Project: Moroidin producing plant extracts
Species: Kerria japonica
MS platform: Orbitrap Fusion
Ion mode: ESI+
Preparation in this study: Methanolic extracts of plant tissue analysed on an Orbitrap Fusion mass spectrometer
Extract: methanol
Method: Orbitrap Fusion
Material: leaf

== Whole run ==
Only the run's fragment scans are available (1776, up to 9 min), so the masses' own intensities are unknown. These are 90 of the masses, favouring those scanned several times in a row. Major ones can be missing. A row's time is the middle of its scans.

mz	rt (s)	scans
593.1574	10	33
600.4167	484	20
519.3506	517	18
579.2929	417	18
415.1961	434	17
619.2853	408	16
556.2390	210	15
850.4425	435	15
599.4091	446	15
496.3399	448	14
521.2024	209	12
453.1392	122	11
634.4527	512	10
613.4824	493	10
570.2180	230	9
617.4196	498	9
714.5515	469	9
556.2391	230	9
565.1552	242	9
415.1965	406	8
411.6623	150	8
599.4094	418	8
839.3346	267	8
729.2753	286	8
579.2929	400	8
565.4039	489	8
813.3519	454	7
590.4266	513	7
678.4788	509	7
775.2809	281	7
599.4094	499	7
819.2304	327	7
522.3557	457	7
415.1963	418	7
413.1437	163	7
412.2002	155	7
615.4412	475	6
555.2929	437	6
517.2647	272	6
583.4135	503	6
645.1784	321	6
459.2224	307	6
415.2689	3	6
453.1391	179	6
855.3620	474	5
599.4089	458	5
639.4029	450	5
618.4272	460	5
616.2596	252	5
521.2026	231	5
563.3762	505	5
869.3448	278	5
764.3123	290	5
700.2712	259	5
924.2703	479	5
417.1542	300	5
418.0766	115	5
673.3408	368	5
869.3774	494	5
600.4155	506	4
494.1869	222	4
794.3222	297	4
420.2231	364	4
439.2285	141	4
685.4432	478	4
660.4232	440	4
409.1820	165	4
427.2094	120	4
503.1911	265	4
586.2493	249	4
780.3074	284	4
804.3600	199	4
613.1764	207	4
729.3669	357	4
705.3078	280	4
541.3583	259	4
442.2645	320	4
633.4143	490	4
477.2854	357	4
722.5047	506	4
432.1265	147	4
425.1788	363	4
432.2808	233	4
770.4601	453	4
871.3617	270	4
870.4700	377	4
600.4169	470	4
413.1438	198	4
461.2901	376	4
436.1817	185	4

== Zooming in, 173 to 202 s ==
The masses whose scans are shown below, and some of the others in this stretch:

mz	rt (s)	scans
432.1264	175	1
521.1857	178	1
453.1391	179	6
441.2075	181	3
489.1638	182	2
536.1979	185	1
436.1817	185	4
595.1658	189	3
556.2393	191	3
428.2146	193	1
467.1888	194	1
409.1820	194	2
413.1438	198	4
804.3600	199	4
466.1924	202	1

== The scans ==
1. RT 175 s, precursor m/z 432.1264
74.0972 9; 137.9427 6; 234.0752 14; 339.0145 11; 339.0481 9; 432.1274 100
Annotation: Ion formula C16H27KNO10+; adduct and structure open. Another ion of the same compound would help confirm this.

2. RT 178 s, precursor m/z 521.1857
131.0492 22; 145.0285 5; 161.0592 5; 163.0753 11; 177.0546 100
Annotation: Tentative composition C22H33O14+.
Peaks:
- m/z 131.0492 C9H7O+
- m/z 145.0285 C9H5O2+
- m/z 161.0592 C10H9O2+
- m/z 163.0753 C10H11O2+
- m/z 177.0546 C10H9O3+

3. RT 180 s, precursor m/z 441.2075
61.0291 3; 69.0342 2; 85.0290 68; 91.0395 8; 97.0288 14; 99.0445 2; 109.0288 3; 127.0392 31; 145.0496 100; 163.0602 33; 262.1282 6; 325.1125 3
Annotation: Likely formula C17H29NO11 ([M+NH4]+, ion C17H33N2O11+). Likely class: Organooxygen compounds.
Chance of each structure for C17H29NO11 [M+NH4]+:
- Neolinustatin, CCC(C)(C#N)OC1OC(COC2OC(CO)C(O)C(O)C2O)C(O)C(O)C1O, p=0.15
- not listed, p=0.85
Peaks:
- m/z 85.0290 C4H5O2+
- m/z 91.0395 C3H7O3+
- m/z 97.0288 C5H5O2+
- m/z 127.0392 C6H7O3+
- m/z 145.0496 C6H9O4+
- m/z 163.0602 C6H11O5+
- m/z 262.1282 C11H20NO6+

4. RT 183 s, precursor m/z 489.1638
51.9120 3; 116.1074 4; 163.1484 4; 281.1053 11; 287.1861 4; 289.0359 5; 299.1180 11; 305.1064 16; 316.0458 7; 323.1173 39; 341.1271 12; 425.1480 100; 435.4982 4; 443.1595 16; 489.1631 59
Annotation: Neutral losses: CH2O2 to 443.1595, CH2O2 + H2O to 425.1480.

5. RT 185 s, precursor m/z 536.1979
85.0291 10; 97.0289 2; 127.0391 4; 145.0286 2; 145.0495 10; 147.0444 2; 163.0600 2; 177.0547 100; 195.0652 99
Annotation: Likely formula C22H30O14 ([M+NH4]+, ion C22H34NO14+). Likely class: Organooxygen compounds.
Chance of each structure for C22H30O14 [M+NH4]+:
- COc1cc(C=CC(=O)O)ccc1OC1OC(COC2OC(CO)C(O)C(O)C2O)C(O)C(O)C1O (in silico), p=0.07
- COc1cc(C=CC(=O)O)ccc1OC1OC(CO)C(OC2OC(CO)C(O)C(O)C2O)C(O)C1O, p=0.04
- COc1cc(C=CC(=O)O)ccc1OC1OC(CO)C(O)C(O)C1OC1OC(CO)C(O)C(O)C1O (in silico), p=0.03
- not listed, p=0.86
Peaks:
- m/z 85.0291 C4H5O2+
- m/z 145.0495 C6H9O4+
- m/z 177.0547 C10H9O3+
- m/z 195.0652 C10H11O4+

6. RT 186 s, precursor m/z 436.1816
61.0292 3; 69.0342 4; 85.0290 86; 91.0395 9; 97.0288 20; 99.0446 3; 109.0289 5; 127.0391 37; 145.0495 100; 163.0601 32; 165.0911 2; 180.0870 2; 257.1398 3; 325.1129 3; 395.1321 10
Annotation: Likely formula C18H26O11 ([M+NH4]+, ion C18H30NO11+). Likely class: Phenol ethers.
Chance of each structure for C18H26O11 [M+NH4]+:
- OCC1OC(OC2C(Oc3ccccc3)OC(CO)C(O)C2O)C(O)C(O)C1O, p=0.23
- OCC1OC(OC2C(CO)OC(Oc3ccccc3)C(O)C2O)C(O)C(O)C1O, p=0.18
- not listed, p=0.59
Peaks:
- m/z 69.0342 C4H5O+
- m/z 85.0290 C4H5O2+
- m/z 91.0395 C3H7O3+
- m/z 97.0288 C5H5O2+
- m/z 109.0289 C6H5O2+
- m/z 127.0391 C6H7O3+
- m/z 145.0495 C6H9O4+
- m/z 163.0601 C6H11O5+

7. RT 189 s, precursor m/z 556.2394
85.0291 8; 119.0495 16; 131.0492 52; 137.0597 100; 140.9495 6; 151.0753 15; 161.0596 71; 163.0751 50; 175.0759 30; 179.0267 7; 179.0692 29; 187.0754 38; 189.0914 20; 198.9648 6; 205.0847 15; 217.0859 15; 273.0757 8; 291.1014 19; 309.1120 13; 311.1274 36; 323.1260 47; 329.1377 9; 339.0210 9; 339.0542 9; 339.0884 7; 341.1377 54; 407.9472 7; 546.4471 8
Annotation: Tentatively COc1cc(C(OC2OC(CO)C(O)C(O)C2O)C(CO)Oc2ccc(C=CCO)cc2OC)ccc1O or a related isomer (C26H34O12, [M+NH4]+).
Peaks:
- m/z 85.0291 C4H5O2+
- m/z 119.0495 C8H7O+
- m/z 131.0492 C9H7O+
- m/z 137.0597 C8H9O2+
- m/z 151.0753 C9H11O2+
- m/z 161.0596 C10H9O2+
- m/z 163.0751 C10H11O2+
- m/z 175.0759 C11H11O2+
- m/z 187.0754 C12H11O2+
- m/z 189.0914 C12H13O2+
- m/z 217.0859 C13H13O3+
- m/z 273.0757 C15H13O5+
- m/z 291.1014 C19H15O3+
- m/z 329.1377 C19H21O5+

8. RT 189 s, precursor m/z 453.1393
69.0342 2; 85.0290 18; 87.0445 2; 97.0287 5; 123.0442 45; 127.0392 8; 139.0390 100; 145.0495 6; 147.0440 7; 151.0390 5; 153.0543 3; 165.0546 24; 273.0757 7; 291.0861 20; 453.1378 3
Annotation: Tentatively Catechin 7-O-glucopyranoside, OCC1OC(Oc2cc(O)c3c(c2)OC(c2ccc(O)c(O)c2)C(O)C3)C(O)C(O)C1O or a related isomer (C21H24O11, [M+H]+). Likely class: Flavonoids.
Chance of each structure for C21H24O11 [M+H]+:
- Catechin 7-O-glucopyranoside, OCC1OC(Oc2cc(O)c3c(c2)OC(c2ccc(O)c(O)c2)C(O)C3)C(O)C(O)C1O, p=0.31
- Catechin-5-O-glucoside, OCC1OC(Oc2cc(O)cc3c2CC(O)C(c2ccc(O)c(O)c2)O3)C(O)C(O)C1O, p=0.17
- Catechin 4'-O-glucopyranoside, OCC1OC(Oc2ccc(C3Oc4cc(O)cc(O)c4CC3O)cc2O)C(O)C(O)C1O, p=0.07
- Catechin 3'-glucoside, OCC1OC(Oc2cc(C3Oc4cc(O)cc(O)c4CC3O)ccc2O)C(O)C(O)C1O, p=0.05
- not listed, p=0.40
Peaks:
- m/z 85.0290 C4H5O2+
- m/z 97.0287 C5H5O2+
- m/z 123.0442 C7H7O2+
- m/z 127.0392 C6H7O3+
- m/z 139.0390 C7H7O3+
- m/z 145.0495 C6H9O4+
- m/z 147.0440 C9H7O2+
- m/z 151.0390 C8H7O3+
- m/z 165.0546 C9H9O3+
- m/z 273.0757 C15H13O5+
- m/z 291.0861 C15H15O6+
- m/z 453.1378 C21H25O11+ precursor

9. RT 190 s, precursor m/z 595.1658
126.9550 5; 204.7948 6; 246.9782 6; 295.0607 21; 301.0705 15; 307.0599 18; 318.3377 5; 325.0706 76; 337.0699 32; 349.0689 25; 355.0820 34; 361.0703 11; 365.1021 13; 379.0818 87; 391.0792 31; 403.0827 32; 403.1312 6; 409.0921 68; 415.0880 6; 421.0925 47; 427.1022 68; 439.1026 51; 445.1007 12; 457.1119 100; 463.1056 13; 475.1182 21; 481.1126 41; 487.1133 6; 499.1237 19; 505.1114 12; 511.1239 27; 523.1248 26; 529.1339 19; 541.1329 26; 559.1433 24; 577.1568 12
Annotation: Ion formula C27H31O15+; adduct and structure open.

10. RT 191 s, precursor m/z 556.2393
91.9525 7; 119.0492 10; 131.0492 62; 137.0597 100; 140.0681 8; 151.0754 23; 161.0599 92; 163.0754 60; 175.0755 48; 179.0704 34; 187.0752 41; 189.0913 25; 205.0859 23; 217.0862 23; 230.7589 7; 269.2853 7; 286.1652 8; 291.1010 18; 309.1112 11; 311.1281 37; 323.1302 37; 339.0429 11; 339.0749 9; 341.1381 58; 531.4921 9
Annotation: Tentatively COc1cc(C(OC2OC(CO)C(O)C(O)C2O)C(CO)Oc2ccc(C=CCO)cc2OC)ccc1O or a related isomer (C26H34O12, [M+NH4]+).
Peaks:
- m/z 119.0492 C8H7O+
- m/z 131.0492 C9H7O+
- m/z 137.0597 C8H9O2+
- m/z 151.0754 C9H11O2+
- m/z 161.0599 C10H9O2+
- m/z 163.0754 C10H11O2+
- m/z 175.0755 C11H11O2+
- m/z 179.0704 C10H11O3+
- m/z 187.0752 C12H11O2+
- m/z 189.0913 C12H13O2+
- m/z 205.0859 C12H13O3+
- m/z 217.0862 C13H13O3+
- m/z 286.1652 C14H24NO5+
- m/z 291.1010 C19H15O3+
- m/z 339.0429 C10H13NO12+•

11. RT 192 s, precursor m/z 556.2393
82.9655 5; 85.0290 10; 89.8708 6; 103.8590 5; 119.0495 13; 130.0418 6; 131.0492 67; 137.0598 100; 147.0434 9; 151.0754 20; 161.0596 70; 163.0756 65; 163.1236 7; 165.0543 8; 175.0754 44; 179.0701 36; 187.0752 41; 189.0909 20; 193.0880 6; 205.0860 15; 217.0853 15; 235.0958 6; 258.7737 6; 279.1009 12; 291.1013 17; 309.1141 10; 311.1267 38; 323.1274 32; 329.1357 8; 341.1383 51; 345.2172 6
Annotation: Tentatively COc1cc(C(OC2OC(CO)C(O)C(O)C2O)C(CO)Oc2ccc(C=CCO)cc2OC)ccc1O or a related isomer (C26H34O12, [M+NH4]+).
Peaks:
- m/z 85.0290 C4H5O2+
- m/z 119.0495 C8H7O+
- m/z 131.0492 C9H7O+
- m/z 137.0598 C8H9O2+
- m/z 147.0434 C9H7O2+
- m/z 151.0754 C9H11O2+
- m/z 161.0596 C10H9O2+
- m/z 163.0756 C10H11O2+
- m/z 165.0543 C9H9O3+
- m/z 175.0754 C11H11O2+
- m/z 179.0701 C10H11O3+
- m/z 187.0752 C12H11O2+
- m/z 189.0909 C12H13O2+
- m/z 205.0860 C12H13O3+
- m/z 217.0853 C13H13O3+
- m/z 235.0958 C13H15O4+
- m/z 279.1009 C18H15O3+
- m/z 291.1013 C19H15O3+

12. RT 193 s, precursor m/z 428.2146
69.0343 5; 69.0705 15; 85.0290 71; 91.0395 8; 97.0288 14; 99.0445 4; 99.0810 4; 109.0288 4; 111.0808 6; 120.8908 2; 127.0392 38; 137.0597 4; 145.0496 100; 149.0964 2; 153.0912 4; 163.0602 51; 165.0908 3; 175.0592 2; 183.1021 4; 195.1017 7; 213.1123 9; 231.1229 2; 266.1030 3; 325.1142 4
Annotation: Likely formula C17H30O11 ([M+NH4]+, ion C17H34NO11+). Likely class: Fatty Acyls.
Chance of each structure for C17H30O11 [M+NH4]+:
- CC(C)=CCOC1OC(COC2OC(CO)C(O)C(O)C2O)C(O)C(O)C1O, p=0.35
- Lentztrehalose B, CC(C)=CCOC1C(CO)OC(OC2OC(CO)C(O)C(O)C2O)C(O)C1O, p=0.03
- not listed, p=0.62
Peaks:
- m/z 69.0343 C4H5O+
- m/z 69.0705 C5H9+
- m/z 85.0290 C4H5O2+
- m/z 91.0395 C3H7O3+
- m/z 97.0288 C5H5O2+
- m/z 99.0810 C6H11O+
- m/z 109.0288 C6H5O2+
- m/z 111.0808 C7H11O+
- m/z 127.0392 C6H7O3+
- m/z 145.0496 C6H9O4+
- m/z 153.0912 C9H13O2+
- m/z 163.0602 C6H11O5+
- m/z 195.1017 C11H15O3+
- m/z 213.1123 C11H17O4+
- m/z 325.1142 C12H21O10+

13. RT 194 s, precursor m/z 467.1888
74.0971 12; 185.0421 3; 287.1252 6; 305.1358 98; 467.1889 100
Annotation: Likely formula C21H32O10 ([M+Na]+, ion C21H32NaO10+).
Peaks:
- m/z 287.1252 C15H20NaO4+
- m/z 305.1358 C15H22NaO5+
- m/z 467.1889 C21H32NaO10+ precursor

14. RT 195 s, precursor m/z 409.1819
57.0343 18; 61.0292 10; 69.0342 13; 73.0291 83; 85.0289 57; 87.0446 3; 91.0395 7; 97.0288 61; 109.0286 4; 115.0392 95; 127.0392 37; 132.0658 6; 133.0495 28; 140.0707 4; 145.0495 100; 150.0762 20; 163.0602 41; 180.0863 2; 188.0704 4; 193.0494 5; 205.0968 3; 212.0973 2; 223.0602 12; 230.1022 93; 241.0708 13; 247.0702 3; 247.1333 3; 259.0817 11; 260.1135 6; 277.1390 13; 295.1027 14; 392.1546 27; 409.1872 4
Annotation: Likely formula C16H25NO10 ([M+NH4]+, ion C16H29N2O10+).
Chance of each structure for C16H25NO10 [M+NH4]+:
- Proacaciberin, C=C(C)C(C#N)OC1OC(COC2OCC(O)C(O)C2O)C(O)C(O)C1O, p=0.19
- not listed, p=0.81
Peaks:
- m/z 57.0343 C3H5O+
- m/z 61.0292 C2H5O2+
- m/z 69.0342 C4H5O+
- m/z 73.0291 C3H5O2+
- m/z 85.0289 C4H5O2+
- m/z 91.0395 C3H7O3+
- m/z 97.0288 C5H5O2+
- m/z 115.0392 C5H7O3+
- m/z 127.0392 C6H7O3+
- m/z 132.0658 C5H10NO3+
- m/z 133.0495 C5H9O4+
- m/z 140.0707 C7H10NO2+
- m/z 145.0495 C6H9O4+
- m/z 150.0762 C5H12NO4+
- m/z 163.0602 C6H11O5+
- m/z 193.0494 C10H9O4+
- m/z 223.0602 C11H11O5+
- m/z 230.1022 C10H16NO5+
- m/z 259.0817 C11H15O7+
- m/z 260.1135 C11H18NO6+
- m/z 277.1390 C11H21N2O6+
- m/z 295.1027 C11H19O9+
- m/z 392.1546 C16H26NO10+

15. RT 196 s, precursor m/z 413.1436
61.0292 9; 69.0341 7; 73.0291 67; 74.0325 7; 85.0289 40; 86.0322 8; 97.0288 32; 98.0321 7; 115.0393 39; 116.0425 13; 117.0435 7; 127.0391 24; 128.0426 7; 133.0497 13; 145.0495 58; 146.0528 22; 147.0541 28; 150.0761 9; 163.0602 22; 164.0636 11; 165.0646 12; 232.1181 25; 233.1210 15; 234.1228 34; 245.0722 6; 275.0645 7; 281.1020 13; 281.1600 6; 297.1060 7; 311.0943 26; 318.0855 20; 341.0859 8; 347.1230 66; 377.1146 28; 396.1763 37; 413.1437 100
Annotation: Neutral losses: C5H8O4 to 281.1020. Low-mass fragments fit 163.0602 C6H11O5+, 150.0761 C5H12NO4+, 145.0495 C6H9O4+, 133.0497 C5H9O4+, 127.0391 C6H7O3+, 115.0393 C5H7O3+, 97.0288 C5H5O2+, 85.0289 C4H5O2+. Possible markers: 163.0602 (hexose oxonium).

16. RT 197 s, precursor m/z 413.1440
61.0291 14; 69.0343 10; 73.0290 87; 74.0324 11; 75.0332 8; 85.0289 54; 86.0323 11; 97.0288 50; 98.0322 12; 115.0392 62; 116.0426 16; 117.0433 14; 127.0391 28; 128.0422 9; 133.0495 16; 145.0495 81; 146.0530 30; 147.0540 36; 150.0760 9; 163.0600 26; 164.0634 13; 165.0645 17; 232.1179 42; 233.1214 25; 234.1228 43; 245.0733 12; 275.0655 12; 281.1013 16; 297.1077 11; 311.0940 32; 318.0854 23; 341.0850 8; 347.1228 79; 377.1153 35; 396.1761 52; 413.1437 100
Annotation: Neutral losses: C5H8O4 to 281.1013. Low-mass fragments fit 163.0600 C6H11O5+, 150.0760 C5H12NO4+, 145.0495 C6H9O4+, 133.0495 C5H9O4+, 127.0391 C6H7O3+, 115.0392 C5H7O3+, 97.0288 C5H5O2+, 85.0289 C4H5O2+. Possible markers: 163.0600 (hexose oxonium).

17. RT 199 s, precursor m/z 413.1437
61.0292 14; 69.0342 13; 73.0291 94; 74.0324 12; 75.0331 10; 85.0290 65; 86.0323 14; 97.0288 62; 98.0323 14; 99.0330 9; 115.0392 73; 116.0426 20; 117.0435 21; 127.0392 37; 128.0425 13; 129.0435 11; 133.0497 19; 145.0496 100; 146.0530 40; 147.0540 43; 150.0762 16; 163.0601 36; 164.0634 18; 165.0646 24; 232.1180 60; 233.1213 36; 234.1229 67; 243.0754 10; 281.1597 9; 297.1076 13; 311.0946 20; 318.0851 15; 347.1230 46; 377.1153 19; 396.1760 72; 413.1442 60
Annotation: Low-mass fragments fit 163.0601 C6H11O5+, 150.0762 C5H12NO4+, 145.0496 C6H9O4+, 133.0497 C5H9O4+, 127.0392 C6H7O3+, 115.0392 C5H7O3+, 97.0288 C5H5O2+, 85.0290 C4H5O2+. Possible markers: 163.0601 (hexose oxonium).

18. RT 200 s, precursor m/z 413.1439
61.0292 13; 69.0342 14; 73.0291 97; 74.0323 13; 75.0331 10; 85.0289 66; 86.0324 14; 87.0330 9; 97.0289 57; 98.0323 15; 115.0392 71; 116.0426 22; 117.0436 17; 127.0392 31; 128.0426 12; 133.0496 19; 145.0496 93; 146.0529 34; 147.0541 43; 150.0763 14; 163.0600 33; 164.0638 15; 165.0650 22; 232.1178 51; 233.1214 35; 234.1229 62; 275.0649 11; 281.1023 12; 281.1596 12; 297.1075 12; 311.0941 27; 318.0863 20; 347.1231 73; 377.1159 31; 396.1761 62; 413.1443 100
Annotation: Neutral losses: C5H8O4 to 281.1023. Low-mass fragments fit 163.0600 C6H11O5+, 150.0763 C5H12NO4+, 145.0496 C6H9O4+, 133.0496 C5H9O4+, 127.0392 C6H7O3+, 115.0392 C5H7O3+, 97.0289 C5H5O2+, 85.0289 C4H5O2+. Possible markers: 163.0600 (hexose oxonium).

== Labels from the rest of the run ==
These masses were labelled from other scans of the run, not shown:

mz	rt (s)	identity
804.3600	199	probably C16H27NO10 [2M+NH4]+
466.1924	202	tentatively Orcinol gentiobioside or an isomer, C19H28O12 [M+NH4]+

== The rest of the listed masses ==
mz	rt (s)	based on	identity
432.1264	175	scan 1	probably C16H27KNO10+
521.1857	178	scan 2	tentatively C22H33O14+
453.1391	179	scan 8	tentatively Catechin 7-O-glucopyranoside or an isomer, C21H24O11 [M+H]+
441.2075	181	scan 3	probably C17H29NO11 [M+NH4]+
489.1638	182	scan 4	no label
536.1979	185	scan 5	probably C22H30O14 [M+NH4]+
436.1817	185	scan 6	probably C18H26O11 [M+NH4]+
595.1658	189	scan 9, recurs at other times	probably C27H31O15+ (perhaps background, or a peak's tail)
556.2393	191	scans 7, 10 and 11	tentatively COc1cc(C(OC2OC(CO)C(O)C(O)C2O)C(CO)Oc2ccc(C=CCO)cc2OC)ccc1O or an isomer, C26H34O12 [M+NH4]+
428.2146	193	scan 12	probably C17H30O11 [M+NH4]+
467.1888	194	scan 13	probably C21H32O10 [M+Na]+
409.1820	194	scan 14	probably C16H25NO10 [M+NH4]+
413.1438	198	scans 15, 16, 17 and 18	no label